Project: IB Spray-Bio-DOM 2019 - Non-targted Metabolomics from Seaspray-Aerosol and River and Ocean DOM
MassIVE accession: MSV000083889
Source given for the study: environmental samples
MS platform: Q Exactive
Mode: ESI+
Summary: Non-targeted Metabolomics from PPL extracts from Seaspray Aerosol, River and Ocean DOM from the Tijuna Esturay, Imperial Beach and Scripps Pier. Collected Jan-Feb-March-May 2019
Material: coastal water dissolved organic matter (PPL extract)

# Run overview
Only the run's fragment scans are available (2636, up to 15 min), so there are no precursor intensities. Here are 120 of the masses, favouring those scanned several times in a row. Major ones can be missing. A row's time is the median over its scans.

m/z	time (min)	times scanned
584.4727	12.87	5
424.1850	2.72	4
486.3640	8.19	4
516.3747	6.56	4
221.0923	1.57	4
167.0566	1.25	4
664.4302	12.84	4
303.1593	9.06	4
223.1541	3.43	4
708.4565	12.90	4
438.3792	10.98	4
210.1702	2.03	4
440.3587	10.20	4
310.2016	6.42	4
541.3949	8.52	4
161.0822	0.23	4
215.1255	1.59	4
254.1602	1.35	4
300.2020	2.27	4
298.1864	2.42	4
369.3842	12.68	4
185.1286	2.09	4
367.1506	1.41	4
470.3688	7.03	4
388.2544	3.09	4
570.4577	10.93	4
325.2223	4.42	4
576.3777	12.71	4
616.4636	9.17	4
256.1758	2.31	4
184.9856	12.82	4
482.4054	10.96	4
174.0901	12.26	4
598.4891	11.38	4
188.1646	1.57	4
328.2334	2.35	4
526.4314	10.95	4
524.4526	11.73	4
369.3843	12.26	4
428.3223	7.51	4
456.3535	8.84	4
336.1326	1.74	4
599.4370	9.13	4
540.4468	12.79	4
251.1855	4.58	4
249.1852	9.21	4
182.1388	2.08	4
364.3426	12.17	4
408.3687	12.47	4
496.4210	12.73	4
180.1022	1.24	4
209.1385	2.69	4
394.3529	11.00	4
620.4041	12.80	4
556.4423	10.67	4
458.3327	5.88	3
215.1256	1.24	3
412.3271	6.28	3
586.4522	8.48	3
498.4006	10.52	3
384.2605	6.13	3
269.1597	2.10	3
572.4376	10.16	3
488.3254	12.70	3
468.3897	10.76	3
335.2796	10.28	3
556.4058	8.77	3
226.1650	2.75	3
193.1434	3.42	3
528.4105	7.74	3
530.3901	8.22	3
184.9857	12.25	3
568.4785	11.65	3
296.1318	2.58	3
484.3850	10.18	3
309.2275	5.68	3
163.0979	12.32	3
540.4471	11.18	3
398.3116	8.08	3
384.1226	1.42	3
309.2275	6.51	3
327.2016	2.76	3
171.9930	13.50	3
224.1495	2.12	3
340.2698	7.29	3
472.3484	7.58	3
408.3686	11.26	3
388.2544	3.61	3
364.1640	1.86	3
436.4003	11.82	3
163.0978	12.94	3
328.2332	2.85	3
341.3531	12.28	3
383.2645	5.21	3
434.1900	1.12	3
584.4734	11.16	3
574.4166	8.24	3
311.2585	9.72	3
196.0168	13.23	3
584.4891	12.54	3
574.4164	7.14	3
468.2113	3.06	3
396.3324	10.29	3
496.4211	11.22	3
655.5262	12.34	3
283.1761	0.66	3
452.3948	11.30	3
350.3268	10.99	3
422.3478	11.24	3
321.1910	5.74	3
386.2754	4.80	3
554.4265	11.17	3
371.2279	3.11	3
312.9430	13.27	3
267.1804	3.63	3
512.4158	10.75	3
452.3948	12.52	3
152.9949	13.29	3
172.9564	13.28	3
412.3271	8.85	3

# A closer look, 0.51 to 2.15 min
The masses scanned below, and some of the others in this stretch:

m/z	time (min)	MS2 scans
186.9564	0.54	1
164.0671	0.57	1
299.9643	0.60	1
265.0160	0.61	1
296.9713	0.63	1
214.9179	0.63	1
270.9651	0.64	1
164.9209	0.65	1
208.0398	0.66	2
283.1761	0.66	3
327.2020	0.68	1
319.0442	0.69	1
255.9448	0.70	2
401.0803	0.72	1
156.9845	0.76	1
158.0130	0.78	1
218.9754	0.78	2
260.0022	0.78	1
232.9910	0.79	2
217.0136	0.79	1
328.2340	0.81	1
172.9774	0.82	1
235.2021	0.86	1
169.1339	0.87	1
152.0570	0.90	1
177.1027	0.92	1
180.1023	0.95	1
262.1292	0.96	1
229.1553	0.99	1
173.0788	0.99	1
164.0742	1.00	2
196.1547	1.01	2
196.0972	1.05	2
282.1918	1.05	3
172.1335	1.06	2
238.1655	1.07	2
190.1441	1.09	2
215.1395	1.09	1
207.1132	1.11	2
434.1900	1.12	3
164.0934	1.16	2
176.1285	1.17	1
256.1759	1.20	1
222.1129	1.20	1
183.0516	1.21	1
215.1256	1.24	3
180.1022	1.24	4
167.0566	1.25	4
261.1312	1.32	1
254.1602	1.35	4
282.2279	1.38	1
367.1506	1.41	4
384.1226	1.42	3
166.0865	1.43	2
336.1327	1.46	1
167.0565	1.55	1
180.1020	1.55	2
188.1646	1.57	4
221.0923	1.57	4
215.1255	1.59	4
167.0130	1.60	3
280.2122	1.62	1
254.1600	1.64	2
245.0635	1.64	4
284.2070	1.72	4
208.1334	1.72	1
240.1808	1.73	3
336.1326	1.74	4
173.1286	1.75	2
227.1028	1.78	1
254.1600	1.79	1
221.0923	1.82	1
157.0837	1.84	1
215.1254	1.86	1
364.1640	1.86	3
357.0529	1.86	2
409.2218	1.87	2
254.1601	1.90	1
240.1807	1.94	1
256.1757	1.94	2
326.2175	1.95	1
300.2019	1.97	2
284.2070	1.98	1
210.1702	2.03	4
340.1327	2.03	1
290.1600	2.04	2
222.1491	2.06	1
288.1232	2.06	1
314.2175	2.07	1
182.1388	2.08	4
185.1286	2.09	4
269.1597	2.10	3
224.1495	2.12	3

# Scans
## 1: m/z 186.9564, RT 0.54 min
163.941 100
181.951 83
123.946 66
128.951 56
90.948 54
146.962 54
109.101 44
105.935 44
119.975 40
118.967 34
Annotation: Reads as inorganic or metal-containing ion. (p = 0.80)

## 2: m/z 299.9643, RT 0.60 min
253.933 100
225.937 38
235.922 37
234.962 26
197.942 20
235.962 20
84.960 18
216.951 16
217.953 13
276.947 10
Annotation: Reads as inorganic or metal-containing ion. (p = 0.80)

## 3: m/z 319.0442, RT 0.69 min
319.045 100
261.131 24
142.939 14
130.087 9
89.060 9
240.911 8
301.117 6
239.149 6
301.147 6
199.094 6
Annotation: By mass alone: 89.060 C4H9O2+.

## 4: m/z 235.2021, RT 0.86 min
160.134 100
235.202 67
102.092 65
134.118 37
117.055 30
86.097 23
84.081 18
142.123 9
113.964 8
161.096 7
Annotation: Tentative composition C11H27N2O3+. The call may need more than this one scan. (p = 0.60).
Peak formulas, by exact mass:
84.081 = C5H10N+
86.097 = C5H12N+
102.092 = C5H12NO+
117.055 = C5H9O3+
134.118 = C6H16NO2+
142.123 = C8H16NO+
160.134 = C8H18NO2+
235.202 = C11H27N2O3+ precursor
Candidates for C11H26N2O3 [M+H]+, with the chance of each:
1-[2-[bis(2-hydroxypropyl)amino]ethylamino]propan-2-ol, CC(O)CNCCN(CC(C)O)CC(C)O, p=0.32
none of these, p=0.68

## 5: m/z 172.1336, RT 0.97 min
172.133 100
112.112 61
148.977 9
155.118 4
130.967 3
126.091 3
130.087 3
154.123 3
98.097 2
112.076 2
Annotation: Likely formula C9H17NO2 ([M+H]+, ion C9H18NO2+). (p = 0.84).
Peak formulas, by exact mass:
112.112 = C7H14N+
126.091 = C7H12NO+
130.087 = C6H12NO2+
154.123 = C9H16NO+
172.133 = C9H18NO2+ precursor

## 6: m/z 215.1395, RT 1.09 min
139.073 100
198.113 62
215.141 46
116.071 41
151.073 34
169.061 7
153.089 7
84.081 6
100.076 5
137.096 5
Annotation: Likely formula C10H18N2O3 ([M+H]+, ion C10H19N2O3+).

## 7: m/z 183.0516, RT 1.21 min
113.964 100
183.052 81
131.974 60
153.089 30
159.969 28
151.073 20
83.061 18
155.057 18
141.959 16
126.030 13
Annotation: Ion formula C6H7N4O3+; adduct and structure open. A better scan would help confirm this. Some main peaks are unassigned, so the spectrum may be mixed.

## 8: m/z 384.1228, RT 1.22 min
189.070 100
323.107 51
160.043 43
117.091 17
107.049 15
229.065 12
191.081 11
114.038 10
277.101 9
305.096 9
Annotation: [M+H]+ of C16H21N3O6S; a weak lead is amoxicilloic acid, CC1(C)SC(C(NC(=O)C(N)c2ccc(O)cc2)C(=O)O)NC1C(=O)O or something close to it. (p = 0.51).
Peak formulas, by exact mass:
107.049 = C7H7O+
114.038 = C5H8NS+
117.091 = C6H13O2+
160.043 = C6H10NO2S+
191.081 = C10H11N2O2+
229.065 = C9H13N2O3S+
277.101 = C14H17N2O2S+
305.096 = C15H17N2O3S+
323.107 = C15H19N2O4S+

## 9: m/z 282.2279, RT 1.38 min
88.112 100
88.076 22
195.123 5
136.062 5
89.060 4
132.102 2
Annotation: By mass alone: 88.112 C5H14N+.

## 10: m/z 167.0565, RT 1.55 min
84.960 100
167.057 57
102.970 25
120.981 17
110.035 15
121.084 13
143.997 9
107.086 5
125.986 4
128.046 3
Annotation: Tentative composition C6H7N4O2+. Some main peaks are unassigned, so the spectrum may be mixed.

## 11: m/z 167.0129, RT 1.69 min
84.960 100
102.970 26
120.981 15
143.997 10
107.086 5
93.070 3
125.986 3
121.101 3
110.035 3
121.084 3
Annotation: Reads as inorganic or metal-containing ion. (p = 0.80)

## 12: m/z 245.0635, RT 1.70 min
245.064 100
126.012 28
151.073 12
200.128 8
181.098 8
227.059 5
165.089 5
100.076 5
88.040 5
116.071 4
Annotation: By mass alone: 88.040 C3H6NO2+.

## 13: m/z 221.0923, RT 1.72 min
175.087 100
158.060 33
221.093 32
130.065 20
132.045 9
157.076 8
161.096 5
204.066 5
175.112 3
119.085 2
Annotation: [M+H]+ of C11H12N2O3; best candidate, uncertain: Oxindolylalanine, NC(CC1C(=O)Nc2ccccc21)C(=O)O. (p = 0.63). Class: Indoles and derivatives.
Peak formulas, by exact mass:
130.065 = C9H8N+
132.045 = C8H6NO+
157.076 = C10H9N2+
158.060 = C10H8NO+
175.087 = C10H11N2O+
204.066 = C11H10NO3+
221.093 = C11H13N2O3+ precursor
Candidates for C11H12N2O3 [M+H]+, with the chance of each:
Oxindolylalanine, NC(CC1C(=O)Nc2ccccc21)C(=O)O, p=0.63
O=C(O)C1CC2c3ccccc3NOC2N1, p=0.04
2-(3-amino-2-oxo-3,4-dihydro-1H-quinolin-4-yl)acetic acid, NC1C(=O)Nc2ccccc2C1CC(=O)O, p=0.04
O=C(O)C1CC2(O)c3ccccc3NC2N1, p=0.03
none of these, p=0.26

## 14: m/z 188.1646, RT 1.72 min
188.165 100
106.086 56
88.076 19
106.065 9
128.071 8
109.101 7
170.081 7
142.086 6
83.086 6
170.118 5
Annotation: [M+H]+ of C10H21NO2; best candidate, uncertain: Cyclohexyldiethanolamine, OCCN(CCO)C1CCCCC1. (p = 0.66).
Peak formulas, by exact mass:
83.086 = C6H11+
88.076 = C4H10NO+
106.086 = C4H12NO2+
109.101 = C8H13+
188.165 = C10H22NO2+ precursor
Candidates for C10H21NO2 [M+H]+, with the chance of each:
Cyclohexyldiethanolamine, OCCN(CCO)C1CCCCC1, p=0.66
none of these, p=0.34

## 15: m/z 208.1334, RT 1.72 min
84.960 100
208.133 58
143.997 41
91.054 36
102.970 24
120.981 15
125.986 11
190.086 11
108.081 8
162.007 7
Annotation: Ion formula C12H18NO2+; adduct and structure open. Some main peaks are unassigned, so the spectrum may be mixed.

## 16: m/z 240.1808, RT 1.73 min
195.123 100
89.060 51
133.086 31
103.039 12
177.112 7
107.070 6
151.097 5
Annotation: Likely 3,6,9,12-Tetraoxatetradecan-1-ol, CCOCCOCCOCCOCCO (C10H22O5, [M+NH4]+). (p = 0.73).
Peak formulas, by exact mass:
89.060 = C4H9O2+
103.039 = C4H7O3+
107.070 = C4H11O3+ (piece *OCCOCCO)
151.097 = C6H15O4+ (piece *OCCOCCOCCO)
177.112 = C8H17O4+
195.123 = C8H19O5+
Candidates for C10H22O5 [M+NH4]+, with the chance of each:
3,6,9,12-Tetraoxatetradecan-1-ol, CCOCCOCCOCCOCCO, p=0.73
none of these, p=0.27

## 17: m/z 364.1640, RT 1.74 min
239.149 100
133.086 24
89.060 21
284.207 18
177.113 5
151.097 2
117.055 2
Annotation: Ranked ion formulas (unconfirmed): C14H27N3O6P+, score 0.10. Precursor loses SO3 to 284.207. By mass alone: 89.060 C4H9O2+.

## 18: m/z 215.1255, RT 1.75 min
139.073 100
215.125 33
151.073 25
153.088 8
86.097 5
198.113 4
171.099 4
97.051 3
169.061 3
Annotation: [M+H]+ of C7H14N6O2; a weak lead is 2-N,4-N-bis(methoxymethyl)-1,3,5-triazine-2,4,6-triamine, COCNc1nc(N)nc(NCOC)n1 or something close to it. (p = 0.51)

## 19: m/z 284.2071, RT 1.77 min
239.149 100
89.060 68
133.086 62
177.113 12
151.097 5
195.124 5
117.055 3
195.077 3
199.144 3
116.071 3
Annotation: [M+NH4]+ of C12H26O6; best candidate, uncertain: 3,6,9,12,15-Pentaoxaheptadecan-1-ol, CCOCCOCCOCCOCCOCCO. (p = 0.54).
Peak formulas, by exact mass:
89.060 = C4H9O2+
151.097 = C6H15O4+
195.124 = C8H19O5+
239.149 = C10H23O6+
Candidates for C12H26O6 [M+NH4]+, with the chance of each:
3,6,9,12,15-Pentaoxaheptadecan-1-ol, CCOCCOCCOCCOCCOCCO, p=0.54
none of these, p=0.46

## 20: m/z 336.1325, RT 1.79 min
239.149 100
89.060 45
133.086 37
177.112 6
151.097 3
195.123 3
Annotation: [M+NH4]+ of C10H22O9S; best candidate, uncertain: O=S(=O)(O)OCCOCCOCCOCCOCCO. (p = 0.69).
Peak formulas, by exact mass:
89.060 = C4H9O2+
177.112 = C8H17O4+
239.149 = C10H23O6+
Candidates for C10H22O9S [M+NH4]+, with the chance of each:
O=S(=O)(O)OCCOCCOCCOCCOCCO, p=0.69
none of these, p=0.31

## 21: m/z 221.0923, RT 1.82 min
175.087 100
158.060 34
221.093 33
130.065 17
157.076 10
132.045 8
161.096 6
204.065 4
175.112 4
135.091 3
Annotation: [M+H]+ of C11H12N2O3; best candidate, uncertain: Oxindolylalanine, NC(CC1C(=O)Nc2ccccc21)C(=O)O. (p = 0.63).
Peak formulas, by exact mass:
130.065 = C9H8N+
132.045 = C8H6NO+
157.076 = C10H9N2+
158.060 = C10H8NO+
175.087 = C10H11N2O+
204.065 = C11H10NO3+
221.093 = C11H13N2O3+ precursor
Candidates for C11H12N2O3 [M+H]+, with the chance of each:
Oxindolylalanine, NC(CC1C(=O)Nc2ccccc21)C(=O)O, p=0.63
O=C(O)C1CC2c3ccccc3NOC2N1, p=0.04
2-(3-amino-2-oxo-3,4-dihydro-1H-quinolin-4-yl)acetic acid, NC1C(=O)Nc2ccccc2C1CC(=O)O, p=0.04
O=C(O)C1CC2(O)c3ccccc3NC2N1, p=0.03
none of these, p=0.26

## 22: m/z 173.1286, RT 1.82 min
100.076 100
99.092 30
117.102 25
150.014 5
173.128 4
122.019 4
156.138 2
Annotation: [M+H]+ of C8H16N2O2; best candidate, uncertain: N-[2-(propanoylamino)ethyl]propanamide, CCC(=O)NCCNC(=O)CC. (p = 0.53).
Peak formulas, by exact mass:
99.092 = C5H11N2+
100.076 = C5H10NO+
117.102 = C5H13N2O+
173.128 = C8H17N2O2+ precursor
Candidates for C8H16N2O2 [M+H]+, with the chance of each:
N-[2-(propanoylamino)ethyl]propanamide, CCC(=O)NCCNC(=O)CC, p=0.53
none of these, p=0.47

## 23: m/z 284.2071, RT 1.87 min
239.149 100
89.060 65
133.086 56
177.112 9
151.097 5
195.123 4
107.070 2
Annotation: [M+NH4]+ of C12H26O6; best candidate, uncertain: 3,6,9,12,15-Pentaoxaheptadecan-1-ol, CCOCCOCCOCCOCCOCCO. (p = 0.55).
Peak formulas, by exact mass:
89.060 = C4H9O2+
151.097 = C6H15O4+
239.149 = C10H23O6+
Candidates for C12H26O6 [M+NH4]+, with the chance of each:
3,6,9,12,15-Pentaoxaheptadecan-1-ol, CCOCCOCCOCCOCCOCCO, p=0.55
none of these, p=0.45

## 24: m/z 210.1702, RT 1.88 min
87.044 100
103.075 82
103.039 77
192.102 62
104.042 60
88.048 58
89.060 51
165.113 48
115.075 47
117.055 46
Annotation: Ion formula C9H24NO4+; adduct and structure open. A better scan would help confirm this.

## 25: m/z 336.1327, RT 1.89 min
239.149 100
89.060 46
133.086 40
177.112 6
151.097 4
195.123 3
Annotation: [M+NH4]+ of C10H22O9S; best candidate, uncertain: O=S(=O)(O)OCCOCCOCCOCCOCCO. (p = 0.69).
Peak formulas, by exact mass:
89.060 = C4H9O2+
151.097 = C6H15O4+
177.112 = C8H17O4+
239.149 = C10H23O6+
Candidates for C10H22O9S [M+NH4]+, with the chance of each:
O=S(=O)(O)OCCOCCOCCOCCOCCO, p=0.69
none of these, p=0.31

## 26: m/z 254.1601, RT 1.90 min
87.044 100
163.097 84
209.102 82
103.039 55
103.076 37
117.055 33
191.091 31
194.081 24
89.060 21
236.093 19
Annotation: Likely formula C10H20O6 ([M+NH4]+, ion C10H24NO6+). (p = 0.76).
Peak formulas, by exact mass:
87.044 = C4H7O2+
89.060 = C4H9O2+
103.039 = C4H7O3+
103.076 = C5H11O2+
117.055 = C5H9O3+
163.097 = C7H15O4+
191.091 = C8H15O5+
209.102 = C8H17O6+

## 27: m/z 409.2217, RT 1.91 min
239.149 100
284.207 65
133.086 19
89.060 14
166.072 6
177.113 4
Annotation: By mass alone: 166.072 C6H8N5O+, 89.060 C4H9O2+.

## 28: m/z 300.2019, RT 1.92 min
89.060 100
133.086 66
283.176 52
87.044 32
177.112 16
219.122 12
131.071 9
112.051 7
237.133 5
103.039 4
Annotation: Likely Hexaethylene glycol, OCCOCCOCCOCCOCCOCCO (C12H26O7, [M+NH4]+). (p = 0.74).
Peak formulas, by exact mass:
87.044 = C4H7O2+
89.060 = C4H9O2+ (piece *CCOCCO)
103.039 = C4H7O3+
131.071 = C6H11O3+
219.122 = C10H19O5+
237.133 = C10H21O6+ (piece *OCCOCCOCCOCCOCCO)
283.176 = C12H27O7+
Candidates for C12H26O7 [M+NH4]+, with the chance of each:
Hexaethylene glycol, OCCOCCOCCOCCOCCOCCO, p=0.74
none of these, p=0.26

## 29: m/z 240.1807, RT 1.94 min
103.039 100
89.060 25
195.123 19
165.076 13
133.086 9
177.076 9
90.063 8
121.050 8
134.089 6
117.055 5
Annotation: Likely formula C10H22O5 ([M+NH4]+, ion C10H26NO5+). (p = 0.80).
Peak formulas, by exact mass:
89.060 = C4H9O2+
103.039 = C4H7O3+
117.055 = C5H9O3+
121.050 = C4H9O4+
195.123 = C8H19O5+

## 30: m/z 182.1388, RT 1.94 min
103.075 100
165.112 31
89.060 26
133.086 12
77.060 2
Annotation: Likely Triethylene glycol monomethyl ether, COCCOCCOCCO (C7H16O4, [M+NH4]+). (p = 0.80).
Peak formulas, by exact mass:
89.060 = C4H9O2+
103.075 = C5H11O2+ (piece *CCOCCOC)
165.112 = C7H17O4+
Candidates for C7H16O4 [M+NH4]+, with the chance of each:
Triethylene glycol monomethyl ether, COCCOCCOCCO, p=0.80
none of these, p=0.20

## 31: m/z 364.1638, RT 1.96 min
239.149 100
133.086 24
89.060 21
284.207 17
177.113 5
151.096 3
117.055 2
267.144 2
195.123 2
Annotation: Ranked ion formulas (unconfirmed): C14H27N3O6P+, score 0.32. Precursor loses SO3 to 284.207. By mass alone: 89.060 C4H9O2+.

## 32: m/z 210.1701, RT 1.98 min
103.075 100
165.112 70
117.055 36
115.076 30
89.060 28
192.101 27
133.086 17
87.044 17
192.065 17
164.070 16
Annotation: Likely formula C9H20O4 ([M+NH4]+, ion C9H24NO4+). A better scan would help confirm this. (p = 0.89).
Peak formulas, by exact mass:
87.044 = C4H7O2+
89.060 = C4H9O2+
103.075 = C5H11O2+
115.076 = C6H11O2+
165.112 = C7H17O4+

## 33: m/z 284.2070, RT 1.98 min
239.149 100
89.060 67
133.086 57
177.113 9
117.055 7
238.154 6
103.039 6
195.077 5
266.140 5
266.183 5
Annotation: Likely formula C12H26O6 ([M+NH4]+, ion C12H30NO6+). (p = 0.89). Class: Organooxygen compounds.
Peak formulas, by exact mass:
89.060 = C4H9O2+
103.039 = C4H7O3+
117.055 = C5H9O3+
239.149 = C10H23O6+
Candidates for C12H26O6 [M+NH4]+, with the chance of each:
3,6,9,12,15-Pentaoxaheptadecan-1-ol, CCOCCOCCOCCOCCOCCO, p=0.41
none of these, p=0.59

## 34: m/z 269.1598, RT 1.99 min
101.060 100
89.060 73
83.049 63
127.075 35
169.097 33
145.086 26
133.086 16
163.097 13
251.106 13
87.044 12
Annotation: Ranked ion formulas (unconfirmed): C11H25O7+, score 0.58. Top candidate: [M+H]+ of C11H24O7. If C11H25O7+: assigned product ions: 163.097 C7H15O4+, 145.086 C7H13O3+, 127.075 C7H11O2+, 101.060 C5H9O2+, 89.060 C4H9O2+, 87.044 C4H7O2+, 83.049 C5H7O+.

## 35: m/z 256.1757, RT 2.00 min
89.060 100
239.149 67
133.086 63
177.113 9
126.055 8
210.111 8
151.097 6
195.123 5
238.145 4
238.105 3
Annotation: Likely pentaethylene glycol, OCCOCCOCCOCCOCCO (C10H22O6, [M+NH4]+). (p = 0.90).
Peak formulas, by exact mass:
89.060 = C4H9O2+ (piece *CCOCCO)
151.097 = C6H15O4+ (piece *OCCOCCOCCO)
177.113 = C8H17O4+ (piece *CCOCCOCCOCCO)
195.123 = C8H19O5+ (piece *OCCOCCOCCOCCO)
239.149 = C10H23O6+
Candidates for C10H22O6 [M+NH4]+, with the chance of each:
pentaethylene glycol, OCCOCCOCCOCCOCCO, p=0.90
none of these, p=0.10

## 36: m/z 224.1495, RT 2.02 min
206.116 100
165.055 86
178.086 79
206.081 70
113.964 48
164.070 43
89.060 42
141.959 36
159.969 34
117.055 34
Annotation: By mass alone: 89.060 C4H9O2+.

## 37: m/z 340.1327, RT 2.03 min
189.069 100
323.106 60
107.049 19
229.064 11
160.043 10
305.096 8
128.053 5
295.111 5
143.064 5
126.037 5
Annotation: Likely CC1(C)SC(CNC(=O)C(N)c2ccc(O)cc2)NC1C(=O)O (C15H21N3O4S, [M+H]+). (p = 0.73).
Peak formulas, by exact mass:
107.049 = C7H7O+
126.037 = C6H8NS+
128.053 = C6H10NS+
143.064 = C6H11N2S+
160.043 = C6H10NO2S+ (piece *C1NC(C(=O)O)C(C)(C)S1)
189.069 = C7H13N2O2S+ (piece *NCC1NC(C(=O)O)C(C)(C)S1)
229.064 = C9H13N2O3S+
295.111 = C14H19N2O3S+
305.096 = C15H17N2O3S+
323.106 = C15H19N2O4S+
Candidates for C15H21N3O4S [M+H]+, with the chance of each:
CC1(C)SC(CNC(=O)C(N)c2ccc(O)cc2)NC1C(=O)O, p=0.73
none of these, p=0.27

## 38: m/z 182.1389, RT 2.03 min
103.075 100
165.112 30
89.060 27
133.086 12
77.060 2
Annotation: Likely Triethylene glycol monomethyl ether, COCCOCCOCCO (C7H16O4, [M+NH4]+). (p = 0.80).
Peak formulas, by exact mass:
89.060 = C4H9O2+
103.075 = C5H11O2+ (piece *CCOCCOC)
165.112 = C7H17O4+
Candidates for C7H16O4 [M+NH4]+, with the chance of each:
Triethylene glycol monomethyl ether, COCCOCCOCCO, p=0.80
none of these, p=0.20

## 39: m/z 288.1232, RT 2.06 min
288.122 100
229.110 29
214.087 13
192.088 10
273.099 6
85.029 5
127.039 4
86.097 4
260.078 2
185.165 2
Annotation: Tentative composition C16H18NO4+. The call may need more than this one scan. (p = 0.71).
Peak formulas, by exact mass:
85.029 = C4H5O2+
86.097 = C5H12N+
127.039 = C6H7O3+
214.087 = C13H12NO2+
229.110 = C14H15NO2+•
273.099 = C15H15NO4+•
288.122 = C16H18NO4+ precursor

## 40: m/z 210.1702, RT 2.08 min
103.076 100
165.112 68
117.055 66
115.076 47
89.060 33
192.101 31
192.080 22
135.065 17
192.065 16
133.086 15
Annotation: Likely formula C9H20O4 ([M+NH4]+, ion C9H24NO4+). (p = 0.89). Class: Organooxygen compounds. A better scan would help confirm this.
Peak formulas, by exact mass:
89.060 = C4H9O2+
103.076 = C5H11O2+
115.076 = C6H11O2+
165.112 = C7H17O4+

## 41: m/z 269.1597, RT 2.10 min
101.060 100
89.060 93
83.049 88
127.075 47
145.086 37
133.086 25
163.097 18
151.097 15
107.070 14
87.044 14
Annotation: Ranked ion formulas (unconfirmed): C11H25O7+, score 0.83. Top candidate: [M+H]+ of C11H24O7. If C11H25O7+: peaks explained: 163.097 C7H15O4+, 151.097 C6H15O4+, 145.086 C7H13O3+, 127.075 C7H11O2+, 107.070 C4H11O3+, 101.060 C5H9O2+, 89.060 C4H9O2+, 87.044 C4H7O2+, 83.049 C5H7O+.

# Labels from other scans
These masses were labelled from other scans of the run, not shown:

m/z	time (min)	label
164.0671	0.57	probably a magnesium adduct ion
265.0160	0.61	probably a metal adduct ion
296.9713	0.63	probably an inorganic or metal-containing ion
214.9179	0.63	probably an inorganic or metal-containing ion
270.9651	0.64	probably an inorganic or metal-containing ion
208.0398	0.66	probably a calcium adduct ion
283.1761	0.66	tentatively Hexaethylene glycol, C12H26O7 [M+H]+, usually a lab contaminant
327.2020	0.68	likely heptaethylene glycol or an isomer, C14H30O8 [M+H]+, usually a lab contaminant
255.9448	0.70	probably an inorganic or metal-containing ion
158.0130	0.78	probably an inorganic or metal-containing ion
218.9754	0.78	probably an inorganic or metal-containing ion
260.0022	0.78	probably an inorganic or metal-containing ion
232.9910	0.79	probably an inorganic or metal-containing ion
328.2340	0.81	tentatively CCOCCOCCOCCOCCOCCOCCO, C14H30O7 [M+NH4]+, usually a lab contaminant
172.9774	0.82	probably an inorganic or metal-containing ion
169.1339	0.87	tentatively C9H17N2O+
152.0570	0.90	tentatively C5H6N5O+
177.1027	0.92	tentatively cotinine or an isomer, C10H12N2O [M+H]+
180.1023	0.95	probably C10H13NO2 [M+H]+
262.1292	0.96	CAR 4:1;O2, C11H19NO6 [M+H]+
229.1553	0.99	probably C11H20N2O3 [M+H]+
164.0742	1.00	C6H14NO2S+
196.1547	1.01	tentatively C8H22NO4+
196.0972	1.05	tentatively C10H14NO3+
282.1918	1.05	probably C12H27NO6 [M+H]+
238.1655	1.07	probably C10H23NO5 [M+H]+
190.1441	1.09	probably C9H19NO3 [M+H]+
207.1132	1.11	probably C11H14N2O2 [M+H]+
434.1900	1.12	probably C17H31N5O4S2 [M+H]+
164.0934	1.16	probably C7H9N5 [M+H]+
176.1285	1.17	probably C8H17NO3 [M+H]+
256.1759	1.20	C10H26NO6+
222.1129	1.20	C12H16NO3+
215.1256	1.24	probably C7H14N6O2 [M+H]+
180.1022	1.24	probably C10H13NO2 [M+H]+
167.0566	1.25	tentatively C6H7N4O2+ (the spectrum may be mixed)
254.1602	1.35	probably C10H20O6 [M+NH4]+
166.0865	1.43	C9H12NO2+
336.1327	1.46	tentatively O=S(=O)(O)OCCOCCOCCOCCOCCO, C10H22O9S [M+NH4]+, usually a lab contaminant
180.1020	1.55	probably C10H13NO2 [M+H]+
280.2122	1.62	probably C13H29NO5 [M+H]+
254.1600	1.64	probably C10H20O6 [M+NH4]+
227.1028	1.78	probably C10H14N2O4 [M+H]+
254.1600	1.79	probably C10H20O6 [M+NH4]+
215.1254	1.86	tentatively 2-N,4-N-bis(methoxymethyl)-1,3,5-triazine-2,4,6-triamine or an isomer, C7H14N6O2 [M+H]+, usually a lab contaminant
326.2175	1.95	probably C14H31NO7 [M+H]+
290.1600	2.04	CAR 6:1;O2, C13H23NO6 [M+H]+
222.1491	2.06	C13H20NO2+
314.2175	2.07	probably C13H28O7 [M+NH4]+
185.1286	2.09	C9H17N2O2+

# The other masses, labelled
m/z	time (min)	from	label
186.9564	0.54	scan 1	probably an inorganic or metal-containing ion
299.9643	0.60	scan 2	probably an inorganic or metal-containing ion
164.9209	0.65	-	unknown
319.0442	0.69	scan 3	unknown
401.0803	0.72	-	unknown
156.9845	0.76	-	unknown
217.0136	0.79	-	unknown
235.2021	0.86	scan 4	tentatively C11H27N2O3+
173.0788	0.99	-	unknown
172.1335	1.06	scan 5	probably C9H17NO2 [M+H]+
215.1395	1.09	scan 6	probably C10H18N2O3 [M+H]+
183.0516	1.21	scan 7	probably C6H7N4O3+ (the spectrum may be mixed)
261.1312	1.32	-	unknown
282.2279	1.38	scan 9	unknown
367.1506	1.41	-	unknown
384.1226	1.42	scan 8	tentatively amoxicilloic acid or an isomer, C16H21N3O6S [M+H]+
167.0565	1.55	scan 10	tentatively C6H7N4O2+ (the spectrum may be mixed)
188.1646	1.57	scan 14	tentatively Cyclohexyldiethanolamine, C10H21NO2 [M+H]+, usually a lab contaminant
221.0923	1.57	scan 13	tentatively Oxindolylalanine, C11H12N2O3 [M+H]+
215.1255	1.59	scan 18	tentatively 2-N,4-N-bis(methoxymethyl)-1,3,5-triazine-2,4,6-triamine or an isomer, C7H14N6O2 [M+H]+, usually a lab contaminant
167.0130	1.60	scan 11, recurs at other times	probably an inorganic or metal-containing ion (perhaps background, or a peak's tail)
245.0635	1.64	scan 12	unknown
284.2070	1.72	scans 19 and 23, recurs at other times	tentatively 3,6,9,12,15-Pentaoxaheptadecan-1-ol, C12H26O6 [M+NH4]+, usually a lab contaminant (perhaps background, or a peak's tail)
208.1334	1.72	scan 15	probably C12H18NO2+ (the spectrum may be mixed)
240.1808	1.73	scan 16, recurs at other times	likely 3,6,9,12-Tetraoxatetradecan-1-ol, C10H22O5 [M+NH4]+, usually a lab contaminant (perhaps background, or a peak's tail)
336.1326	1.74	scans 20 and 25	tentatively O=S(=O)(O)OCCOCCOCCOCCOCCO, C10H22O9S [M+NH4]+, usually a lab contaminant
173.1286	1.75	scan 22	tentatively N-[2-(propanoylamino)ethyl]propanamide, C8H16N2O2 [M+H]+, usually a lab contaminant
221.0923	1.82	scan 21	tentatively Oxindolylalanine, C11H12N2O3 [M+H]+
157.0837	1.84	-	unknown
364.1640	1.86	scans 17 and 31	unknown
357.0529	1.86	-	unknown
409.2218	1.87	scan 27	unknown
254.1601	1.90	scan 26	probably C10H20O6 [M+NH4]+
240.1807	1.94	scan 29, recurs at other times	probably C10H22O5 [M+NH4]+ (perhaps background, or a peak's tail)
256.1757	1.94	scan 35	likely pentaethylene glycol, C10H22O6 [M+NH4]+, usually a lab contaminant
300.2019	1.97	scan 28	likely Hexaethylene glycol, C12H26O7 [M+NH4]+, usually a lab contaminant
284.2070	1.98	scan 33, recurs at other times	probably C12H26O6 [M+NH4]+ (perhaps background, or a peak's tail)
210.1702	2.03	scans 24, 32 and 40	probably C9H20O4 [M+NH4]+
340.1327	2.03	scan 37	likely CC1(C)SC(CNC(=O)C(N)c2ccc(O)cc2)NC1C(=O)O, C15H21N3O4S [M+H]+
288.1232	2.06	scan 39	tentatively C16H18NO4+
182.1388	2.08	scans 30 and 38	likely Triethylene glycol monomethyl ether, C7H16O4 [M+NH4]+, usually a lab contaminant
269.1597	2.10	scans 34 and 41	unknown
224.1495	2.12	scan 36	unknown